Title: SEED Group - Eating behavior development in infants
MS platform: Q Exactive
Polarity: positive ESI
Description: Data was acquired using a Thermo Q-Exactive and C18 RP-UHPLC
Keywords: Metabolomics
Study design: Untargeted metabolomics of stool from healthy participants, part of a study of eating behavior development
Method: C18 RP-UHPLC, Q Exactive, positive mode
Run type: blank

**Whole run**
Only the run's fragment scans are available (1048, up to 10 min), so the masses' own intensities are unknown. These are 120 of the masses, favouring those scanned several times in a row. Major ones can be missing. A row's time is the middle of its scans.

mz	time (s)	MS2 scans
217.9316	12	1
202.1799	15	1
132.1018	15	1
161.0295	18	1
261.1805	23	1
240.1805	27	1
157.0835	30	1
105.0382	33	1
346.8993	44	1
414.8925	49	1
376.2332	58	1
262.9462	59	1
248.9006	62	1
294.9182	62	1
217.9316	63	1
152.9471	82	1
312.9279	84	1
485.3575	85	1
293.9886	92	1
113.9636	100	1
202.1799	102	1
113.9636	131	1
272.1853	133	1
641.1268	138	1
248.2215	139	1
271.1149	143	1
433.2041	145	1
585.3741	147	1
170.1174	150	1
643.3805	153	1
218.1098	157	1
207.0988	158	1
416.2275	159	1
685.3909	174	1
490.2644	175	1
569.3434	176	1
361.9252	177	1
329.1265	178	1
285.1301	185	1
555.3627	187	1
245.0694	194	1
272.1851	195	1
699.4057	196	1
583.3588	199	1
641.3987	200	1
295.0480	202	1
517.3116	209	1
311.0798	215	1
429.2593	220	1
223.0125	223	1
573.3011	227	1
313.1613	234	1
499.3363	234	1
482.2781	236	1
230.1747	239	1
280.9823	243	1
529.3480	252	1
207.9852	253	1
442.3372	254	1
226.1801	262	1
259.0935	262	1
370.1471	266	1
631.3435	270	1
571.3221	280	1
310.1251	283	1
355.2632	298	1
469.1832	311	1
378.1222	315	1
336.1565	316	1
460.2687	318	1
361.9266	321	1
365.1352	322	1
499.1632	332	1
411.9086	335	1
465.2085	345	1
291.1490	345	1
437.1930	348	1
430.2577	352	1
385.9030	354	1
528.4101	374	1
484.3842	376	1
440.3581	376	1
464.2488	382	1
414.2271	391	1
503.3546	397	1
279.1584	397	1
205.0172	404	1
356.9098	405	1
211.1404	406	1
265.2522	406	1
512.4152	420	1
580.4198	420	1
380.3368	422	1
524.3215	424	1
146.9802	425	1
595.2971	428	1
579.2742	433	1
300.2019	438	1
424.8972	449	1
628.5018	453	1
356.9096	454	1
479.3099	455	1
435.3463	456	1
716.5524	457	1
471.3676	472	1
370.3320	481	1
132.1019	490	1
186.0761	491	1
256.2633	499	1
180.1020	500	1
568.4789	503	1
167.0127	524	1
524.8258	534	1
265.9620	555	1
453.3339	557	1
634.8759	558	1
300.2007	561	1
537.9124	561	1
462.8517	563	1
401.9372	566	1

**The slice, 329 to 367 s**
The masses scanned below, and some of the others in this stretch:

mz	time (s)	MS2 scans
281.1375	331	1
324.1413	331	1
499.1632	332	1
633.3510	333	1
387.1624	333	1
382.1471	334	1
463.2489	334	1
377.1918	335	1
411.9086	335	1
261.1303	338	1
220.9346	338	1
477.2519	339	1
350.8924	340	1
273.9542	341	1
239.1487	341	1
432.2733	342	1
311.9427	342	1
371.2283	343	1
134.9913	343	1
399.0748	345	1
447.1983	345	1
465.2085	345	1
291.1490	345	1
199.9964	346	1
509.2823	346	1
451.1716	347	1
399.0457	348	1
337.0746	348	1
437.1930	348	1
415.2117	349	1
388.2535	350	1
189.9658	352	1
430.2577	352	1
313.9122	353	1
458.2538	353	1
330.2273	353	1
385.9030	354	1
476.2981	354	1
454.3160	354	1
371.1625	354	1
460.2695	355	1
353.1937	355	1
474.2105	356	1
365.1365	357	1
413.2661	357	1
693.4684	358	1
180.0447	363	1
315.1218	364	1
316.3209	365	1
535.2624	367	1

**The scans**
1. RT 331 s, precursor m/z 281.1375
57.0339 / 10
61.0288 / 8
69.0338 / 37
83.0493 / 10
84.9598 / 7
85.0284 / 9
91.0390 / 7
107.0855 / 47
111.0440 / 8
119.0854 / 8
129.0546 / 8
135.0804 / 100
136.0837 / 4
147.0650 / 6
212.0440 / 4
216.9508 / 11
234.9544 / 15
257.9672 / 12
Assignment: The ion is C15H21O5+. (p = 1.00).
Assigned peaks: 57.0339 C3H5O+ | 61.0288 C2H5O2+ | 69.0338 C4H5O+ | 83.0493 C5H7O+ | 85.0284 C4H5O2+ | 91.0390 C3H7O3+ | 107.0855 C8H11+ | 111.0440 C6H7O2+ | 119.0854 C9H11+ | 129.0546 C6H9O3+ | 135.0804 C9H11O+ | 147.0650 C6H11O4+
Possible structures for C15H22O6 [M+H-H2O]+ (probability): Cc1ccc(C2OC(CO)C(O)C(C(O)CO)O2)cc1C (0.27) | Cc1ccc(C2OCC(O)C(C(O)C(O)CO)O2)cc1C (0.09) | Cc1ccc(C2OCC(O)C(C(O)C(O)CO)O2)c(C)c1 (0.07) | something else (0.57)

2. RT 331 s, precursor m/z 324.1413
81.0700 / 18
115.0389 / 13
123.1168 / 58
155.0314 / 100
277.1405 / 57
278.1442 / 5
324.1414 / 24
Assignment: Ion C14H23NNaO6+, likely [M+Na]+ of C14H23NO6; structure open. (p = 0.97). Class: Fatty Acyls.
Assigned peaks: 81.0700 C6H9+ | 115.0389 C5H7O3+ | 123.1168 C9H15+ | 155.0314 C5H8NaO4+ | 324.1414 C14H23NNaO6+ precursor

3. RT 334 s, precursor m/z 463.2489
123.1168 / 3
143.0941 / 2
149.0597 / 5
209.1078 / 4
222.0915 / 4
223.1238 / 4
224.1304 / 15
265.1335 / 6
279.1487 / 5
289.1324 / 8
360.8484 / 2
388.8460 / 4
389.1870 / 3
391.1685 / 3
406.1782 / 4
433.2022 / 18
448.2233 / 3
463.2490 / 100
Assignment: The ion is C30H31N4O+. (p = 0.94).
Assigned peaks: 123.1168 C9H15+ | 209.1078 C14H13N2+ | 222.0915 C15H12NO+ | 223.1238 C15H15N2+ | 224.1304 C15H16N2+• | 265.1335 C17H17N2O+ | 279.1487 C18H19N2O+ | 289.1324 C19H17N2O+ | 389.1870 C27H23N3+• | 391.1685 C26H21N3O+• | 406.1782 C26H22N4O+• | 433.2022 C28H25N4O+ | 463.2490 C30H31N4O+ precursor

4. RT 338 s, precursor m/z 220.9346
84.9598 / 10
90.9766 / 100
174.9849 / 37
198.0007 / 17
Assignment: Reads as inorganic or metal-containing ion. This scan alone may not settle the call. (p = 0.78)

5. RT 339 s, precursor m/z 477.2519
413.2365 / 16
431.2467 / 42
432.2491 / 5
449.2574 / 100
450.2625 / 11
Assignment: Tentative formulas, best first: C24H37N4O4S+ 0.19. Neutral losses: CO to 449.2574, CH2O2 to 431.2467, CH2O2 + H2O to 413.2365.

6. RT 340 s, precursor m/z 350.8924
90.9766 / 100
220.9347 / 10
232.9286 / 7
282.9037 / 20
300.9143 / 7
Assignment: Reads as inorganic or metal-containing ion. (p = 0.80)

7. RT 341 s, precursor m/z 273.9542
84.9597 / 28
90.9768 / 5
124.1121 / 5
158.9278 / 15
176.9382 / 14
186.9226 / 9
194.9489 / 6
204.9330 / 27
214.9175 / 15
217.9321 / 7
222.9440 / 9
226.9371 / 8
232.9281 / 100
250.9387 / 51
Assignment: Reads as inorganic or metal-containing ion. (p = 0.80)

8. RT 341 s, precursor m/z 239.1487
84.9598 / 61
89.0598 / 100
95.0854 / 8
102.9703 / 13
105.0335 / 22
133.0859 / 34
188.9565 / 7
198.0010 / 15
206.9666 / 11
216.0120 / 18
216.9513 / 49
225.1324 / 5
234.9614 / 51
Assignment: [M+H]+ of C10H22O6, probably pentaethylene glycol, OCCOCCOCCOCCOCCO. Some main peaks are unassigned, so the spectrum may be mixed.

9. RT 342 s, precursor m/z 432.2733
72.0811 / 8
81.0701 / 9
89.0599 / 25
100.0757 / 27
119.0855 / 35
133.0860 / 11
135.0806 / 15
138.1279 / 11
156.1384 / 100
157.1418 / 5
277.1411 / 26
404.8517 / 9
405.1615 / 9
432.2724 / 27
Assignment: A weak lead: CAR 16:3;O, C23H39NO5, [M+Na]+. This ion alone may not settle the call. (p = 0.54).
Assigned peaks: 72.0811 C4H10N+ | 81.0701 C6H9+ | 100.0757 C5H10NO+ | 119.0855 C9H11+ | 135.0806 C9H11O+ | 138.1279 C9H16N+ | 156.1384 C9H18NO+ | 277.1411 C14H22NaO4+ | 432.2724 C23H39NNaO5+ precursor

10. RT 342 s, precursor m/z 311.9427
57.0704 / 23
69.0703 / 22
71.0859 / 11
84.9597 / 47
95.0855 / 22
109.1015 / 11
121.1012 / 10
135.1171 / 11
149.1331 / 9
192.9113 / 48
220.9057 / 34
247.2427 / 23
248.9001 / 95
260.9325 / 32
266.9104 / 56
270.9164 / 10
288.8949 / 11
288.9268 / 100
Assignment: Reads as inorganic or metal-containing ion. (p = 0.80)

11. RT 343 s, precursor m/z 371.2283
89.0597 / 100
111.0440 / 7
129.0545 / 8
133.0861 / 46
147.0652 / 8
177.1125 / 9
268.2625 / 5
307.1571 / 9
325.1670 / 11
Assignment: [M+H]+ of C16H34O9, probably Octaethylene glycol, OCCOCCOCCOCCOCCOCCOCCOCCO. (p = 0.87).
Assigned peaks: 89.0597 C4H9O2+ (*CCOCCO) | 111.0440 C6H7O2+ | 129.0545 C6H9O3+ | 133.0861 C6H13O3+ (*CCOCCOCCO) | 147.0652 C6H11O4+ | 177.1125 C8H17O4+ (*CCOCCOCCOCCO)
Possible structures for C16H34O9 [M+H]+ (probability): Octaethylene glycol, OCCOCCOCCOCCOCCOCCOCCOCCO (0.87) | something else (0.13)

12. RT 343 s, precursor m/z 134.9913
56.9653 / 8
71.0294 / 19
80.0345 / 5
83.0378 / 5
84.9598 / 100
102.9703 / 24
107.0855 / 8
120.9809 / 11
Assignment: Reads as inorganic or metal-containing ion. (p = 0.80)

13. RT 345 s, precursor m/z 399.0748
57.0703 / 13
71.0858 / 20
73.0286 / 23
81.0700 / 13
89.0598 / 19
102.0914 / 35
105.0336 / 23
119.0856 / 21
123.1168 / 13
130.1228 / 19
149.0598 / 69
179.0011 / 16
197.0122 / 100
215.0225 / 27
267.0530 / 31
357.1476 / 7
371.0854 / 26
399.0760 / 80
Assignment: Small ions: 130.1228 C7H16NO+, 123.1168 C9H15+, 119.0856 C9H11+, 102.0914 C5H12NO+, 89.0598 C4H9O2+, 81.0700 C6H9+, 73.0286 C3H5O2+, 71.0858 C5H11+, 57.0703 C4H9+. Possible markers: 89.0598 (polyethylene glycol unit).

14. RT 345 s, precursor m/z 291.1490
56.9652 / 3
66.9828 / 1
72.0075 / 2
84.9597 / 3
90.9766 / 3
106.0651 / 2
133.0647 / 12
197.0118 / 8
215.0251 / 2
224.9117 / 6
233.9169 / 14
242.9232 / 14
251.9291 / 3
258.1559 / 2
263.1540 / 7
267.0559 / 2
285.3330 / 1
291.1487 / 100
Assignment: Neutral losses: CO to 263.1540. Small ions: 106.0651 C7H8N+, 72.0075 C2H2NO2+.

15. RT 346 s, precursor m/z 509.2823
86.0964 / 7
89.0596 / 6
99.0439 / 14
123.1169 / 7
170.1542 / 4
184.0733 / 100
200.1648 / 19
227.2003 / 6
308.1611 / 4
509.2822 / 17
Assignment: Tentative formulas, best first: C24H42N2NaO8+ 0.13. Small ions: 123.1169 C9H15+, 89.0596 C4H9O2+, 86.0964 C5H12N+.

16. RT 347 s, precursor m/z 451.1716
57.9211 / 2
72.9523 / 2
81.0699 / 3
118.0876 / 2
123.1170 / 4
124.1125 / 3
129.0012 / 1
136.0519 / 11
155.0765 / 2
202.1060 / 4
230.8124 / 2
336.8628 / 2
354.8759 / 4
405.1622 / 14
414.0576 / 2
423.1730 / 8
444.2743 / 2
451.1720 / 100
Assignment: Ion formula probably C24H28NaO7+. This ion alone may not settle the call.

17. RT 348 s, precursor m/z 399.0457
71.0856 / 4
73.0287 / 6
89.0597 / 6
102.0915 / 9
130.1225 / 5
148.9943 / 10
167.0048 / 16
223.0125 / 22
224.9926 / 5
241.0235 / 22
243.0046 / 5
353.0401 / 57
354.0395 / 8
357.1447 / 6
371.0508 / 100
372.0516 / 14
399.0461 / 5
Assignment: Neutral losses: CO to 371.0508, CH2O2 to 353.0401, C6H8O6 to 223.0125. Small ions: 102.0915 C5H12NO+, 89.0597 C4H9O2+, 73.0287 C3H5O2+.

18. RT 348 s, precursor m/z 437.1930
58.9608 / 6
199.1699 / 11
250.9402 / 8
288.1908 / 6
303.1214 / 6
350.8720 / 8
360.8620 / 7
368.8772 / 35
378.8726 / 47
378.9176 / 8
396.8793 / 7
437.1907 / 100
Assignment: Ion formula probably C24H30NaO6+. This scan alone may not settle the call.

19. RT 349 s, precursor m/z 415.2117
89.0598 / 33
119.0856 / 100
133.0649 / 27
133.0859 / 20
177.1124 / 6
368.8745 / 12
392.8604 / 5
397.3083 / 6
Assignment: Tentatively Dimethyldibenzylidene sorbitol, Cc1ccc(C2OC3COC(c4ccc(C)c(C)c4)OC3C(C(O)CO)O2)cc1C or a related isomer (C24H30O6, [M+H]+). (p = 0.56).
Assigned peaks: 119.0856 C9H11+ | 133.0649 C9H9O+
Possible structures for C24H30O6 [M+H]+ (probability): Dimethyldibenzylidene sorbitol, Cc1ccc(C2OC3COC(c4ccc(C)c(C)c4)OC3C(C(O)CO)O2)cc1C (0.30) | CCc1ccc(C2OC3COC(c4ccc(CC)cc4)OC3C(C(O)CO)O2)cc1 (0.08) | Cc1ccc(C2OC3COC(c4ccc(C)cc4C)OC3C(C(O)CO)O2)c(C)c1 (0.06) | Cc1cc(C)cc(C2OC3COC(c4cc(C)cc(C)c4)OC3C(C(O)CO)O2)c1 (0.05) | Cc1ccc(C2OCC(C(O)C(O)C3COC(c4ccc(C)c(C)c4)O3)O2)cc1C (0.04) | something else (0.47)

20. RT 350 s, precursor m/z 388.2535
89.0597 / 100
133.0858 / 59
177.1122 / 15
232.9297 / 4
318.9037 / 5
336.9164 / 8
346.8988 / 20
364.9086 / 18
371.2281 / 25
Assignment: [M+NH4]+ of C16H34O9, probably Octaethylene glycol, OCCOCCOCCOCCOCCOCCOCCOCCO. (p = 0.87).
Assigned peaks: 89.0597 C4H9O2+ (*CCOCCO) | 133.0858 C6H13O3+ (*CCOCCOCCO) | 177.1122 C8H17O4+ (*CCOCCOCCOCCO) | 371.2281 C16H35O9+
Possible structures for C16H34O9 [M+NH4]+ (probability): Octaethylene glycol, OCCOCCOCCOCCOCCOCCOCCOCCO (0.87) | something else (0.13)

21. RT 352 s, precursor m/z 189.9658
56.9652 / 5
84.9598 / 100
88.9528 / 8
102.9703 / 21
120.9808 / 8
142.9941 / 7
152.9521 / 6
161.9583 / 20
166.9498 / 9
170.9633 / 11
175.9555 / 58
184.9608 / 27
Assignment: Reads as inorganic or metal-containing ion. (p = 0.80)

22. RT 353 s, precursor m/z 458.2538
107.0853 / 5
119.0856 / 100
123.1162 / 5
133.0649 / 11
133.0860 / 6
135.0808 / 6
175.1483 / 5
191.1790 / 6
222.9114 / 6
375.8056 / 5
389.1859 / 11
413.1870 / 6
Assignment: Small ions: 135.0808 C9H11O+, 133.0860 C6H13O3+, 119.0856 C9H11+.

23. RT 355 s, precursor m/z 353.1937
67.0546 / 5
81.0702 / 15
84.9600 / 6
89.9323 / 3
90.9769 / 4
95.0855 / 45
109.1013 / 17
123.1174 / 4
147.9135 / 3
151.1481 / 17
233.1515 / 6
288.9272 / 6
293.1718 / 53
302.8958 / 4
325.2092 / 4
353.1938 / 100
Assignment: Ion C17H30NaO6+, likely [M+Na]+ of C17H30O6; structure open. (p = 0.92).
Assigned peaks: 67.0546 C5H7+ | 81.0702 C6H9+ | 95.0855 C7H11+ | 109.1013 C8H13+ | 123.1174 C9H15+ | 151.1481 C11H19+ | 233.1515 C13H22NaO2+ | 293.1718 C15H26NaO4+ | 353.1938 C17H30NaO6+ precursor

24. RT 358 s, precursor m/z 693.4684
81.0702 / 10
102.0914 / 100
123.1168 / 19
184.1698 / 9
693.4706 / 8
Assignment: Tentative formulas, best first: C38H65N2O9+ 0.30. Small ions: 123.1168 C9H15+, 102.0914 C5H12NO+, 81.0702 C6H9+.

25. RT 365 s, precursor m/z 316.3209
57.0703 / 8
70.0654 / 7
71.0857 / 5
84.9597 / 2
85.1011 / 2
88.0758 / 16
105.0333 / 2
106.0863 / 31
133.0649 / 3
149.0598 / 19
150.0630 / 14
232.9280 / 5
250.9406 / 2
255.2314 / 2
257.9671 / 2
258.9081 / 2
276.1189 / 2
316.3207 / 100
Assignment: The ion is C19H42NO2+. (p = 0.99).
Assigned peaks: 57.0703 C4H9+ | 71.0857 C5H11+ | 85.1011 C6H13+ | 316.3207 C19H42NO2+ precursor

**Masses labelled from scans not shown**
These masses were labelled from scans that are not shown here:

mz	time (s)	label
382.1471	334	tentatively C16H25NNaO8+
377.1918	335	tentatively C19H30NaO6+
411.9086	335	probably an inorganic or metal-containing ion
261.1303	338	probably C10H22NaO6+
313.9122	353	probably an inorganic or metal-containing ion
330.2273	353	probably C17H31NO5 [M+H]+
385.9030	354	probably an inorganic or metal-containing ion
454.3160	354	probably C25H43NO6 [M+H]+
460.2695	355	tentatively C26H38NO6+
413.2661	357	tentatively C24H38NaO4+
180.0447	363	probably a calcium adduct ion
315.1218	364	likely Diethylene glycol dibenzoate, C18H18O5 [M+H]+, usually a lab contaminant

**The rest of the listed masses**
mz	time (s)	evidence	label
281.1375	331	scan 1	C15H21O5+
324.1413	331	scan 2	probably C14H23NO6 [M+Na]+
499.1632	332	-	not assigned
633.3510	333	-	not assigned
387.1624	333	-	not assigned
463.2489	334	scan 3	C30H31N4O+
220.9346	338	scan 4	probably an inorganic or metal-containing ion
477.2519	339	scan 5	not assigned
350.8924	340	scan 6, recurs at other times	probably an inorganic or metal-containing ion (perhaps background, or a peak's tail)
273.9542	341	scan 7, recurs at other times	probably an inorganic or metal-containing ion (perhaps background, or a peak's tail)
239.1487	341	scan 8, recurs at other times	likely pentaethylene glycol, C10H22O6 [M+H]+ (the spectrum may be mixed), usually a lab contaminant (perhaps background, or a peak's tail)
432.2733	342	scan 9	tentatively CAR 16:3;O, C23H39NO5 [M+Na]+
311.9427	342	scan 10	probably an inorganic or metal-containing ion
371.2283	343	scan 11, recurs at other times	likely Octaethylene glycol, C16H34O9 [M+H]+, usually a lab contaminant (perhaps background, or a peak's tail)
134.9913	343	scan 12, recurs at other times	probably an inorganic or metal-containing ion (perhaps background, or a peak's tail)
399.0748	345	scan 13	not assigned
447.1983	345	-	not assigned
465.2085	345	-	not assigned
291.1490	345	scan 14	not assigned
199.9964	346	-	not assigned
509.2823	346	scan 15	not assigned
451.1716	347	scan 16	tentatively C24H28NaO7+
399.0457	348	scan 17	not assigned
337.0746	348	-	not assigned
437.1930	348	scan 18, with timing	probably [M+Na]+ of the molecule that gives 415.2117 (tentatively Dimethyldibenzylidene sorbitol or an isomer)
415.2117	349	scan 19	tentatively Dimethyldibenzylidene sorbitol or an isomer, C24H30O6 [M+H]+
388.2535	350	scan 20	likely Octaethylene glycol, C16H34O9 [M+NH4]+, usually a lab contaminant
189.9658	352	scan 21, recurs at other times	probably an inorganic or metal-containing ion (perhaps background, or a peak's tail)
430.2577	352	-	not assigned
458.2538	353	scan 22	not assigned
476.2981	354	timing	probably [M+Na]+ of the molecule that gives 454.3160 (C25H43NO6)
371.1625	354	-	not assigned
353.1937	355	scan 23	probably C17H30O6 [M+Na]+
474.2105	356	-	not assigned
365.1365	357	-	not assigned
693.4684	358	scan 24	not assigned
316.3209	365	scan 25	C19H42NO2+
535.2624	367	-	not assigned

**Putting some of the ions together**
- At 349 s, 2 masses probably come from one molecule, tentatively Dimethyldibenzylidene sorbitol or an isomer (C24H30O6): 415.2117 [M+H]+ and 437.1930 [M+Na]+.
- At 354 s, 2 masses probably come from one molecule, C25H43NO6: 454.3160 [M+H]+ and 476.2981 [M+Na]+.